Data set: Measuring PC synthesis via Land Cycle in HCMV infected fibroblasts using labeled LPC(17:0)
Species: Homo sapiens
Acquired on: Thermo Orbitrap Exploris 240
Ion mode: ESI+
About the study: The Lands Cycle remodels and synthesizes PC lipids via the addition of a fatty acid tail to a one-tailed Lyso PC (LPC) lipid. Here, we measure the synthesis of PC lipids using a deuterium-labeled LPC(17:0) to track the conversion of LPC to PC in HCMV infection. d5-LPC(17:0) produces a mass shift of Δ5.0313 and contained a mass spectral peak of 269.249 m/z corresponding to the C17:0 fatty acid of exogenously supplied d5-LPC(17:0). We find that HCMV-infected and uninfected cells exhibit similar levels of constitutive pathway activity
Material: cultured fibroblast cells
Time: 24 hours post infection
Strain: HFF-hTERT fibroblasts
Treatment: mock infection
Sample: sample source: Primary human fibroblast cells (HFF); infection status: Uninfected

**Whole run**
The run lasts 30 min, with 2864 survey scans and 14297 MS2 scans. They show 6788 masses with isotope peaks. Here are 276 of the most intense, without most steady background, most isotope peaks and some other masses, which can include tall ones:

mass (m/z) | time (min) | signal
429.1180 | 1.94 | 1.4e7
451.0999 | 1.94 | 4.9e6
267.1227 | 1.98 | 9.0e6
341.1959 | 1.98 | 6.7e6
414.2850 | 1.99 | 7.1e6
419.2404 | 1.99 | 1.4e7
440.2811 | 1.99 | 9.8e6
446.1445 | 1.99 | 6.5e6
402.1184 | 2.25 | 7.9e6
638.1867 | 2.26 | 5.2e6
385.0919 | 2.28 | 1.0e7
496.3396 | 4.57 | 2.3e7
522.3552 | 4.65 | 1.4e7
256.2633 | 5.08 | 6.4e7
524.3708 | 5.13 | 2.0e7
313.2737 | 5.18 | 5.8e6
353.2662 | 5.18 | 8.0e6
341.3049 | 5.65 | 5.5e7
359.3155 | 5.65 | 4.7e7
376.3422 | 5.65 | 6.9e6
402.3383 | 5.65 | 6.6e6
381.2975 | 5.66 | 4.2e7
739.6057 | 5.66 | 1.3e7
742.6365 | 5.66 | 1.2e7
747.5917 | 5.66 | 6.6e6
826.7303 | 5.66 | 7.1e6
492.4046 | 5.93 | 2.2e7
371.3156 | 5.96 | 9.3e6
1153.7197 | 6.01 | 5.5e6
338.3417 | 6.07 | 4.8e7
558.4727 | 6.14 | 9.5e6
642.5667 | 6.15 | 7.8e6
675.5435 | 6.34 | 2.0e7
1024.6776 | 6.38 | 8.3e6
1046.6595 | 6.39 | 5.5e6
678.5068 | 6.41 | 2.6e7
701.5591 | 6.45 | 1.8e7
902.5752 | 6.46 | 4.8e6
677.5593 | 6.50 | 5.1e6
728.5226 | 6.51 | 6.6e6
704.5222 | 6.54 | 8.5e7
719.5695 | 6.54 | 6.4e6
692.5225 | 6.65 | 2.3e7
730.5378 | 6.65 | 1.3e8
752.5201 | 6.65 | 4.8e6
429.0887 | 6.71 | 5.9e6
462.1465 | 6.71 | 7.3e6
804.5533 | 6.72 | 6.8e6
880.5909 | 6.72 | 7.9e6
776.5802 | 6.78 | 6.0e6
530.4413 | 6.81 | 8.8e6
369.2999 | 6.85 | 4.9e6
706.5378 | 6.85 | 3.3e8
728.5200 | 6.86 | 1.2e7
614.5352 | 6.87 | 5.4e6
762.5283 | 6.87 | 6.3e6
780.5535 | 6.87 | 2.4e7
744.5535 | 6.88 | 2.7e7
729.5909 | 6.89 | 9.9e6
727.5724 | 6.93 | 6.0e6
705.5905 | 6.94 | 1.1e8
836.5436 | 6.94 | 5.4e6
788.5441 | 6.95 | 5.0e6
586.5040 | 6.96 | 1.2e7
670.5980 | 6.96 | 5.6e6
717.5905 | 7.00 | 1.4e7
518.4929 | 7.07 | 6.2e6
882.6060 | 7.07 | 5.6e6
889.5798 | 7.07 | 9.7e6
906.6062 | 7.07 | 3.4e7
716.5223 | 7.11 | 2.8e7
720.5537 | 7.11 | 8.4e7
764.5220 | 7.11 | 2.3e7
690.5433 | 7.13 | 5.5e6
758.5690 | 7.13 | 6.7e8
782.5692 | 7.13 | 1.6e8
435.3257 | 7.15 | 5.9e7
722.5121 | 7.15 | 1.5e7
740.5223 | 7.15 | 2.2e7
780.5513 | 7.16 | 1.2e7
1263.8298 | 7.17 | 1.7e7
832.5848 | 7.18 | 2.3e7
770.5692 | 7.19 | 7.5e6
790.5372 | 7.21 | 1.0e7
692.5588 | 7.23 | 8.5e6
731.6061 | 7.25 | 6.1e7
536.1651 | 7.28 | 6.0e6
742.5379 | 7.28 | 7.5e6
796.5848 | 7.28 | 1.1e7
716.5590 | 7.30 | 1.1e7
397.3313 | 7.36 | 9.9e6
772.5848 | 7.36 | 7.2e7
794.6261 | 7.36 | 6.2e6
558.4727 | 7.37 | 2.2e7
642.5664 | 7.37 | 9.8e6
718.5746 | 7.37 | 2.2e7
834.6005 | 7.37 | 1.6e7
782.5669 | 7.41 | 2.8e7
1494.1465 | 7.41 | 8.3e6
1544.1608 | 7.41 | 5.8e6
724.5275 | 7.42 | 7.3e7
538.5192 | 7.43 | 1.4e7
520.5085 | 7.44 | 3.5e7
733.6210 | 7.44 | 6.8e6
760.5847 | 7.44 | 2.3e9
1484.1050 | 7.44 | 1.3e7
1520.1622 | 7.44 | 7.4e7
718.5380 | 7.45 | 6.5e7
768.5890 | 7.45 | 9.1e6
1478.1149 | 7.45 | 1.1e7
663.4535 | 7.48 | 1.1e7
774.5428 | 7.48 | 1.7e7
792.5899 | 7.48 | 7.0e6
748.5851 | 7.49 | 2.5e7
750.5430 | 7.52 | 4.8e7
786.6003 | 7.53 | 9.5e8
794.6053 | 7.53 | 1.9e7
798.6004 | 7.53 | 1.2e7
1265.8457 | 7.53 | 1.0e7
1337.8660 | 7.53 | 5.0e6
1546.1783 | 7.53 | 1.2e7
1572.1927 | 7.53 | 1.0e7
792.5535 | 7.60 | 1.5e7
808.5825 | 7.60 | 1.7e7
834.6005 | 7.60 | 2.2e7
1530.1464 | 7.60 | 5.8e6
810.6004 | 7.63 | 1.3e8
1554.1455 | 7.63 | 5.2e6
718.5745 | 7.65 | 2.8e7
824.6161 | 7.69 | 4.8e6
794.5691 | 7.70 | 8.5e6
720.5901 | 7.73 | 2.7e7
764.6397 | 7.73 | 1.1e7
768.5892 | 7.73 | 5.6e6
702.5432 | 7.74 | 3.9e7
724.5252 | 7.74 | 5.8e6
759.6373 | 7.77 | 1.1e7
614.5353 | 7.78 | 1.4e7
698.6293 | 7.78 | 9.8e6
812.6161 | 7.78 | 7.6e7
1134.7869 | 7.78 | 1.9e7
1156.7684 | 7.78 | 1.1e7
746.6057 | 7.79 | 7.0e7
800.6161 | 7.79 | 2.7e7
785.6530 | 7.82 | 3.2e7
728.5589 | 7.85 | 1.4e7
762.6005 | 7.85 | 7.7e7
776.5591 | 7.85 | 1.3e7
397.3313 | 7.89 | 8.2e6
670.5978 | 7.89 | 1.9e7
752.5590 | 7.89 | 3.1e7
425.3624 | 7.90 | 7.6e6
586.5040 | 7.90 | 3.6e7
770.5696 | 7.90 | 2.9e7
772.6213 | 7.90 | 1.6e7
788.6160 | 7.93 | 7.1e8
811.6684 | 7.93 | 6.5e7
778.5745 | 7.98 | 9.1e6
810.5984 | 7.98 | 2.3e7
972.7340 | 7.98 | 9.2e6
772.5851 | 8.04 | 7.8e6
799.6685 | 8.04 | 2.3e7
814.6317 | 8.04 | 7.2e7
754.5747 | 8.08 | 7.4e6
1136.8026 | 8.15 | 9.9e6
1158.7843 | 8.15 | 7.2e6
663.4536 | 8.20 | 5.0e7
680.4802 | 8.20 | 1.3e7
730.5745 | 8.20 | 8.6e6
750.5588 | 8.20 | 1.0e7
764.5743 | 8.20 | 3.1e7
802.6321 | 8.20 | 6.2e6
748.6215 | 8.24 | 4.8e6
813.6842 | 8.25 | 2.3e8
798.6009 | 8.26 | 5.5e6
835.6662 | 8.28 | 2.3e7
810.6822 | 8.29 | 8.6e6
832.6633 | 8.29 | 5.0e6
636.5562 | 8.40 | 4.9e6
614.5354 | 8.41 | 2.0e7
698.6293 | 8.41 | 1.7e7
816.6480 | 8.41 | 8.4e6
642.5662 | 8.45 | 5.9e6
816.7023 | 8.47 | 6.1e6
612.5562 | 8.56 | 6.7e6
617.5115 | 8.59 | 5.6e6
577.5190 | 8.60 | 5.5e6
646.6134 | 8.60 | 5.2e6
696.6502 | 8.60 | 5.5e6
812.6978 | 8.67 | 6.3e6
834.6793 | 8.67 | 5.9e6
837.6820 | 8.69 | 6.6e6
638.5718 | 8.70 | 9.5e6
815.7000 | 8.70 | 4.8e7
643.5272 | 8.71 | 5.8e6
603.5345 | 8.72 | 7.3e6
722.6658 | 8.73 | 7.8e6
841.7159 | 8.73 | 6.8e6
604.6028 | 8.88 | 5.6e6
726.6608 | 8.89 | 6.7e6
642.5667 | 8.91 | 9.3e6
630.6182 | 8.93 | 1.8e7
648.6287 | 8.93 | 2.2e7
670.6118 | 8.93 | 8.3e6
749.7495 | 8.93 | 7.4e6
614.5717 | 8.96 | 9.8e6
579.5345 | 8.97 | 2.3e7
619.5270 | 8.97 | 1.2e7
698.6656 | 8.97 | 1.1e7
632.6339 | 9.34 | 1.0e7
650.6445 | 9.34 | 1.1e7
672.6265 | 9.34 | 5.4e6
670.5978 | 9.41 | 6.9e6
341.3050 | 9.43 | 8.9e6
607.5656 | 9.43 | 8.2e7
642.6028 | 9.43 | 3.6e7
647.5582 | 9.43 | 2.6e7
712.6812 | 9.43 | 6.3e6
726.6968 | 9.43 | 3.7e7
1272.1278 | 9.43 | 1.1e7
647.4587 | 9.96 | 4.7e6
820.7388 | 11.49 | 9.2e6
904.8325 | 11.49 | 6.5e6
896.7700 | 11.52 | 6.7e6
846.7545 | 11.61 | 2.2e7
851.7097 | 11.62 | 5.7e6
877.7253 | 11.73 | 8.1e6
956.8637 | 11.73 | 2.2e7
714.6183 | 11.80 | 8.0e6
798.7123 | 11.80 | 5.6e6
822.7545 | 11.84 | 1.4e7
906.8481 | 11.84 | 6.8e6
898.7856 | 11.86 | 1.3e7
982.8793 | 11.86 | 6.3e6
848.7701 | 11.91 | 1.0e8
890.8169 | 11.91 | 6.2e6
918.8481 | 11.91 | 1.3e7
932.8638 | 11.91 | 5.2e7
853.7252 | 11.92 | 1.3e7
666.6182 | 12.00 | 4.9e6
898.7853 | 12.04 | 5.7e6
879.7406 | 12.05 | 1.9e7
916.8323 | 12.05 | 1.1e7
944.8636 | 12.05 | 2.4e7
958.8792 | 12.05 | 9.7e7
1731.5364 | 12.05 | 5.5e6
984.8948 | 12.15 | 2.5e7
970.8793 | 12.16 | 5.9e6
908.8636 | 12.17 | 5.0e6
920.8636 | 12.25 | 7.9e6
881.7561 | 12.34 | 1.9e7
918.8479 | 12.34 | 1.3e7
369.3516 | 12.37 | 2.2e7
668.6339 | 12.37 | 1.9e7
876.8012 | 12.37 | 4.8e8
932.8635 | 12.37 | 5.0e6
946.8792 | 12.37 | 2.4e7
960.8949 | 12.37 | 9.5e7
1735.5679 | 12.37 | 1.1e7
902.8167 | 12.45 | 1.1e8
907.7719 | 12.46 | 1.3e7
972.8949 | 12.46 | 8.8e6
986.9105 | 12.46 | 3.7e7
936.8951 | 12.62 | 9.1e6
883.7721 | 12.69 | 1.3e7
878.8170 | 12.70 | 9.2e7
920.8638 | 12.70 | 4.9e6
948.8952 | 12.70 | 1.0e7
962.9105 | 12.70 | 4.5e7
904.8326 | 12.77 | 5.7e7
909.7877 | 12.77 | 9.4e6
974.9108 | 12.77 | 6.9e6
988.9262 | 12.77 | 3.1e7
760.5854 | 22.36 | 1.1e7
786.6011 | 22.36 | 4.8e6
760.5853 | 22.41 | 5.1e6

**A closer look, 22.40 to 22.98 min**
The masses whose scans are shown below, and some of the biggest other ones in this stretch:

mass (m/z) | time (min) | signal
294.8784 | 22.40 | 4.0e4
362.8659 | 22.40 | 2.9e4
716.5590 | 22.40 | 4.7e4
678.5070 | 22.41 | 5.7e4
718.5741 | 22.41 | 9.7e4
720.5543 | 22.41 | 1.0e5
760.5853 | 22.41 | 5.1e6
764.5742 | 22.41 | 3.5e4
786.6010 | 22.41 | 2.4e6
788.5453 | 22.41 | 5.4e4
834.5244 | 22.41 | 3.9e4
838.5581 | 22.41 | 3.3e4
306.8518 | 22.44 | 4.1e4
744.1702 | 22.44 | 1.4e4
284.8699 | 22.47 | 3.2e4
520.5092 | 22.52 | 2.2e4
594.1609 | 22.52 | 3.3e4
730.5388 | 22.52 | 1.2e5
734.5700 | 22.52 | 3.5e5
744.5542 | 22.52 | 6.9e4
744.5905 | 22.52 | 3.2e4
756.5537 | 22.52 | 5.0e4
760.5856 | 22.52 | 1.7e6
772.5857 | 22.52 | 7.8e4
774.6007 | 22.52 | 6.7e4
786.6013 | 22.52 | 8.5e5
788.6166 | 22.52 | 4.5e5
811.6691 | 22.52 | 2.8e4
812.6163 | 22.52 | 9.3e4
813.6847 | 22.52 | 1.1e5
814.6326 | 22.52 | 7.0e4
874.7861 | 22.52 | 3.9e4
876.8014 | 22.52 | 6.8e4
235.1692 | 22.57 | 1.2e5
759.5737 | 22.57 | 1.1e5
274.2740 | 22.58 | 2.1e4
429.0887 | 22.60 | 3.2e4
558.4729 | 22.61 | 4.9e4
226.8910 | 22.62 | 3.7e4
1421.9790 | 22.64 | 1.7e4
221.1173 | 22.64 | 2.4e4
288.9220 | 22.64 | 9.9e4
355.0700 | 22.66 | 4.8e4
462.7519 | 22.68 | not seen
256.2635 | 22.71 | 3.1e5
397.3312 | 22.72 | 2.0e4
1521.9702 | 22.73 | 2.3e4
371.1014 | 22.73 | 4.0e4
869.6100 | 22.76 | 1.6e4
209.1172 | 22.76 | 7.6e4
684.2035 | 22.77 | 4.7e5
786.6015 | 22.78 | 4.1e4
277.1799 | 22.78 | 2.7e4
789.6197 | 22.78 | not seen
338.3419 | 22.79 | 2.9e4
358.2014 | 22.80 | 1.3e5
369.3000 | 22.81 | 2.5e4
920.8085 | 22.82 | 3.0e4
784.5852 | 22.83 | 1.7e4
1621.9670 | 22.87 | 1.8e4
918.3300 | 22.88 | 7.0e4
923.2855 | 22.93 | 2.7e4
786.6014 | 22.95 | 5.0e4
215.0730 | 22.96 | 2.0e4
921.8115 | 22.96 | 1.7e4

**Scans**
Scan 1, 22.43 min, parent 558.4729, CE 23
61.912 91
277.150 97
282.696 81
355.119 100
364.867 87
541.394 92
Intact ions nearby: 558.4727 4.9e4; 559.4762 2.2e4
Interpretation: Ion formula probably C32H64NO6+. This scan alone may not settle the call. Some main peaks are unassigned, so the spectrum may be mixed.

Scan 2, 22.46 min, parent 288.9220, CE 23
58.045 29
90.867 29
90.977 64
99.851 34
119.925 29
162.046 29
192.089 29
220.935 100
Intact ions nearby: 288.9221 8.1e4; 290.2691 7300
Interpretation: Reads as inorganic or metal-containing ion. Confidence 0.65.

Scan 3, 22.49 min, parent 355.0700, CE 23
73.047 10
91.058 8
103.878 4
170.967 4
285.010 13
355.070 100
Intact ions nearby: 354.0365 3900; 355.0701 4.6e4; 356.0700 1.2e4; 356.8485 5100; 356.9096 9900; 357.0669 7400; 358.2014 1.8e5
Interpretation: Reads as siloxane background ion. This scan alone may not settle the call. Confidence 0.93.

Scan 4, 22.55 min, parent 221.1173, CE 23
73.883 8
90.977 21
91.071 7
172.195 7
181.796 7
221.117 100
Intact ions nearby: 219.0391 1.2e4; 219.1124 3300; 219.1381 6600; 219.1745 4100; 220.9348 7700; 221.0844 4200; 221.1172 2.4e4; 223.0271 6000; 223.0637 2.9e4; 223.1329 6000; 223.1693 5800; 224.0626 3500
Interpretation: Ion formula probably C13H17O3+. Possibly formed in the source.

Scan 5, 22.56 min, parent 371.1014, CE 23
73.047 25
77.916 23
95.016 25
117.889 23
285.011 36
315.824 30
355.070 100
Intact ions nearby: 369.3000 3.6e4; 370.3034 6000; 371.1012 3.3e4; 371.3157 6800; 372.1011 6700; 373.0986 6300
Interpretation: Reads as siloxane background ion. This scan alone may not settle the call. Confidence 0.93.

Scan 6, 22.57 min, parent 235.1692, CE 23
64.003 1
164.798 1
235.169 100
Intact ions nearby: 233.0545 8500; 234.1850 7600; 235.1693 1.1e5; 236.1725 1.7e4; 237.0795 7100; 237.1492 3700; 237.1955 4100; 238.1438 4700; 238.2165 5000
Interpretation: Composition C15H23O2+; not identified further. This scan alone may not settle the call.

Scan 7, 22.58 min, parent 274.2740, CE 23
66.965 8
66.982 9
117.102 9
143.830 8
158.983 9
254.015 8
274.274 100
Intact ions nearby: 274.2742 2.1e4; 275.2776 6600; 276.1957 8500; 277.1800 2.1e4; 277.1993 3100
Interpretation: Ion formula probably C16H36NO2+.

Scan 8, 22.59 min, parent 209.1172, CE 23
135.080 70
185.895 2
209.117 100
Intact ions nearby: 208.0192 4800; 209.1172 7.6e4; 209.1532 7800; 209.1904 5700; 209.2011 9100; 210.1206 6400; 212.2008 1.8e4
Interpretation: Composition C12H17O3+; not identified further. Confidence 0.98.
Assigned peaks: 209.117 C12H17O3+ (precursor) | 135.080 C9H11O+

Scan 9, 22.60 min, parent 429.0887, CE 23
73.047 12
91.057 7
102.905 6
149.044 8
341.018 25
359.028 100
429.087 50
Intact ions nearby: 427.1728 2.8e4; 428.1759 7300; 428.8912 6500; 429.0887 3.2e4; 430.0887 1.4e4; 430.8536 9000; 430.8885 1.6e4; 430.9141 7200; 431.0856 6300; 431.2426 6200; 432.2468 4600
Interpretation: Reads as siloxane background ion. Confidence 0.95.

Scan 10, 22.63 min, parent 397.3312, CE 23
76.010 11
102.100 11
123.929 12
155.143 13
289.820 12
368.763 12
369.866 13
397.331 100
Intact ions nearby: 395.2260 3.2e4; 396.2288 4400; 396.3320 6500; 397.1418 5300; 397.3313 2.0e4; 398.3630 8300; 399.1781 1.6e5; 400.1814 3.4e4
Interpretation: Ion formula probably C24H45O4+.

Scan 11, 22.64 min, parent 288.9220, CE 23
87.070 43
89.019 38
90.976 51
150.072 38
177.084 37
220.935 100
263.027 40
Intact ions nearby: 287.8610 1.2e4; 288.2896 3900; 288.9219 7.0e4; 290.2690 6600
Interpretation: Reads as inorganic or metal-containing ion. This scan alone may not settle the call. Confidence 0.78.

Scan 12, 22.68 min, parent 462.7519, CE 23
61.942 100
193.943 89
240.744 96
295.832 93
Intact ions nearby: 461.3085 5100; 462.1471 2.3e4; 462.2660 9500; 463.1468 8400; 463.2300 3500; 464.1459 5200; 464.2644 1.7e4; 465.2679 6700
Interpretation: Reads as inorganic or metal-containing ion. Confidence 0.65.

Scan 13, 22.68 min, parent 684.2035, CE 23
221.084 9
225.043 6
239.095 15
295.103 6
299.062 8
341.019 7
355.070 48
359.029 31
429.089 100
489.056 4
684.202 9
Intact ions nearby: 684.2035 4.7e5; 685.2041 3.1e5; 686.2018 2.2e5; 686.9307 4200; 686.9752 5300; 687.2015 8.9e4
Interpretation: Reads as siloxane background ion. Confidence 0.95.

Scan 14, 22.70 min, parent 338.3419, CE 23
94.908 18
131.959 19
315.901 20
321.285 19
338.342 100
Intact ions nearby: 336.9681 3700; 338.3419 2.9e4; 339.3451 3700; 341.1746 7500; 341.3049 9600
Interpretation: Ion formula probably C22H44NO+. This scan alone may not settle the call.

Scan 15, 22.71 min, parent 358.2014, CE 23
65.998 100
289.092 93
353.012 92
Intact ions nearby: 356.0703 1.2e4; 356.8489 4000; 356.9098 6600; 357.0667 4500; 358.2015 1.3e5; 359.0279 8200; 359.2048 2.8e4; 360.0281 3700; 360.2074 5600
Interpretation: Ion formula probably C21H28NO4+.

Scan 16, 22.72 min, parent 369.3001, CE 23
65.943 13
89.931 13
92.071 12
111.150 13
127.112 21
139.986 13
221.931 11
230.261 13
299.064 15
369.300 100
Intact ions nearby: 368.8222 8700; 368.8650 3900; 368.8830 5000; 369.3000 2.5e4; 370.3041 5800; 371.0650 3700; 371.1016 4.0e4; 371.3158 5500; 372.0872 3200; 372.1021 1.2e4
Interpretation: Ion formula probably C22H41O4+.

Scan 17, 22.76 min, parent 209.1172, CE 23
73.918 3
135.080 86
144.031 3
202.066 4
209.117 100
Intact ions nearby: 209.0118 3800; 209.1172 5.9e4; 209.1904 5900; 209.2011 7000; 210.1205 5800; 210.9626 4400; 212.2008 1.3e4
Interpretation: Composition C12H17O3+; not identified further. Confidence 0.98.
Assigned peaks: 209.117 C12H17O3+ (precursor) | 135.080 C9H11O+

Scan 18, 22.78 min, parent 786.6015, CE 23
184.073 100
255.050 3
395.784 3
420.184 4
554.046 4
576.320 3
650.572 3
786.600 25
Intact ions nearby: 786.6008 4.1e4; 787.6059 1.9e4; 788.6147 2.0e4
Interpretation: [M+H]+ of PC 36:2, C44H84NO8P (rule-based lipid annotation).
Assigned peaks: 786.600 C44H85NO8P+ (precursor) | 184.073 C5H15NO4P+

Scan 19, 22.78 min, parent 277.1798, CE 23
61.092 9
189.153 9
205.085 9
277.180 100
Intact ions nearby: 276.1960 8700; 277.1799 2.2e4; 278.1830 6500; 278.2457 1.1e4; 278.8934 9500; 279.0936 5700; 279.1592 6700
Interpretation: Ion formula probably C17H25O3+. This scan alone may not settle the call.

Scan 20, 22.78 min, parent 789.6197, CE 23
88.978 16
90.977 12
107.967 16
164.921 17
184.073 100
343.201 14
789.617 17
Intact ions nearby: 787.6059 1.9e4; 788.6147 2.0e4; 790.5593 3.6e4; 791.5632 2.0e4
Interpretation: A weak lead: PC 36:1, C44H86NO8P, [M+H]+. The selected precursor is its M+1 isotope peak. Confidence 0.67.

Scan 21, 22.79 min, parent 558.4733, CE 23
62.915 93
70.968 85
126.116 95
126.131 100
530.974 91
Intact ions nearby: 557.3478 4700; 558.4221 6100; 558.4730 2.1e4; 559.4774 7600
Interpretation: Ion formula probably C32H64NO6+. This scan alone may not settle the call. Some main peaks are unassigned, so the spectrum may be mixed.

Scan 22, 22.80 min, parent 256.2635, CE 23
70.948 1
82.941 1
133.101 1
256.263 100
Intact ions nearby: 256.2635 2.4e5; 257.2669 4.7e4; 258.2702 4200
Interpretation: Ion formula probably C16H34NO+.

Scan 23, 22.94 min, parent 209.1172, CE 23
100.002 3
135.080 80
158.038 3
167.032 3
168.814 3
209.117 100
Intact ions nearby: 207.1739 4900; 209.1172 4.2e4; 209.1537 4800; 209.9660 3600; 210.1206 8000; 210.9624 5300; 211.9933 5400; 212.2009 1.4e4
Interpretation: Composition C12H17O3+; not identified further. Confidence 0.95.
Assigned peaks: 209.117 C12H17O3+ (precursor) | 135.080 C9H11O+

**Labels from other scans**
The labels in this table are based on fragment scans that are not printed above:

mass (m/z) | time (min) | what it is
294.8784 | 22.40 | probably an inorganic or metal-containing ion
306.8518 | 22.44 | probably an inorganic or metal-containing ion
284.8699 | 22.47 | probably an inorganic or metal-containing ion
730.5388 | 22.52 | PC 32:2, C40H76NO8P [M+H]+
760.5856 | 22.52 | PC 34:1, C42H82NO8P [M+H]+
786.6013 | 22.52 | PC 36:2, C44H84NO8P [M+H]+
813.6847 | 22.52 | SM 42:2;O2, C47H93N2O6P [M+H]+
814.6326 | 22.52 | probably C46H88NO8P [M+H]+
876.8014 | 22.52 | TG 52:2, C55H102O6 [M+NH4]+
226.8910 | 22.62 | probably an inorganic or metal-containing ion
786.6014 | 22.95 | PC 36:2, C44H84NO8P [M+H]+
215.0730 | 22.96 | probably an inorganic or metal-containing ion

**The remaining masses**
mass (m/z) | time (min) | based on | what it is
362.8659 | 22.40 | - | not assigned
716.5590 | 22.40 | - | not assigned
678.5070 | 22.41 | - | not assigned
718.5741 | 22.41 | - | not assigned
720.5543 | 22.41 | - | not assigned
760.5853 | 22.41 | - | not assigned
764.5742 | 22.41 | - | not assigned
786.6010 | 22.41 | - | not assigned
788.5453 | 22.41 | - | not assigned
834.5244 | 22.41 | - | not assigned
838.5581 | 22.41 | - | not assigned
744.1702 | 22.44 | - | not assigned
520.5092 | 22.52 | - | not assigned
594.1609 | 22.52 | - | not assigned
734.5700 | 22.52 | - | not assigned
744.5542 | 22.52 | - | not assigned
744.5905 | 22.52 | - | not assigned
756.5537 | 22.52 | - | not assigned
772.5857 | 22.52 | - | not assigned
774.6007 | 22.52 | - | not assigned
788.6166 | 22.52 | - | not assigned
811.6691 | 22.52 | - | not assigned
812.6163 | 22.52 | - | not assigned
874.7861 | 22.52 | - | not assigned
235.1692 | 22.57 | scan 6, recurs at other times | probably C15H23O2+ (perhaps background, or a peak's tail)
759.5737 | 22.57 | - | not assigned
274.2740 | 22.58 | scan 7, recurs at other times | tentatively C16H36NO2+ (perhaps background, or a peak's tail)
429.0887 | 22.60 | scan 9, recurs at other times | probably a siloxane background ion (perhaps background, or a peak's tail)
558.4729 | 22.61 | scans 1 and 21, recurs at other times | tentatively C32H64NO6+ (the spectrum may be mixed) (perhaps background, or a peak's tail)
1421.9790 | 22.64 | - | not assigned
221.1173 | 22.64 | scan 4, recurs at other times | tentatively C13H17O3+ (perhaps background, or a peak's tail)
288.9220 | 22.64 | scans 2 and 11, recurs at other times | probably an inorganic or metal-containing ion (perhaps background, or a peak's tail)
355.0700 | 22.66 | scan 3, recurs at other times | probably a siloxane background ion (perhaps background, or a peak's tail)
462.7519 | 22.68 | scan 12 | probably an inorganic or metal-containing ion (not in the survey scan, so doubtful)
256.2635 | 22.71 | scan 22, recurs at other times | tentatively C16H34NO+ (perhaps background, or a peak's tail)
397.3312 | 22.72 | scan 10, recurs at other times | tentatively C24H45O4+ (perhaps background, or a peak's tail)
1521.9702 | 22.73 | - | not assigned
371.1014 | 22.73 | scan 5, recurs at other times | probably a siloxane background ion (perhaps background, or a peak's tail)
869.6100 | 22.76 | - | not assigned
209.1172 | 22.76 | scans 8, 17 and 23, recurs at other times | C12H17O3+ (perhaps background, or a peak's tail)
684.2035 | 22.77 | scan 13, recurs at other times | probably a siloxane background ion (perhaps background, or a peak's tail)
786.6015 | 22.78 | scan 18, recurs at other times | PC 36:2, C44H84NO8P [M+H]+ (perhaps background, or a peak's tail)
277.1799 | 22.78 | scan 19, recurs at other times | tentatively C17H25O3+ (perhaps background, or a peak's tail)
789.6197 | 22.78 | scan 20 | perhaps an isotope peak of C44H87NO8P+ (not in the survey scan, so doubtful)
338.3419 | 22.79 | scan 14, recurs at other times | tentatively C22H44NO+ (perhaps background, or a peak's tail)
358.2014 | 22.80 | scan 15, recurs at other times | tentatively C21H28NO4+ (perhaps background, or a peak's tail)
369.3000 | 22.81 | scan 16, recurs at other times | tentatively C22H41O4+ (perhaps background, or a peak's tail)
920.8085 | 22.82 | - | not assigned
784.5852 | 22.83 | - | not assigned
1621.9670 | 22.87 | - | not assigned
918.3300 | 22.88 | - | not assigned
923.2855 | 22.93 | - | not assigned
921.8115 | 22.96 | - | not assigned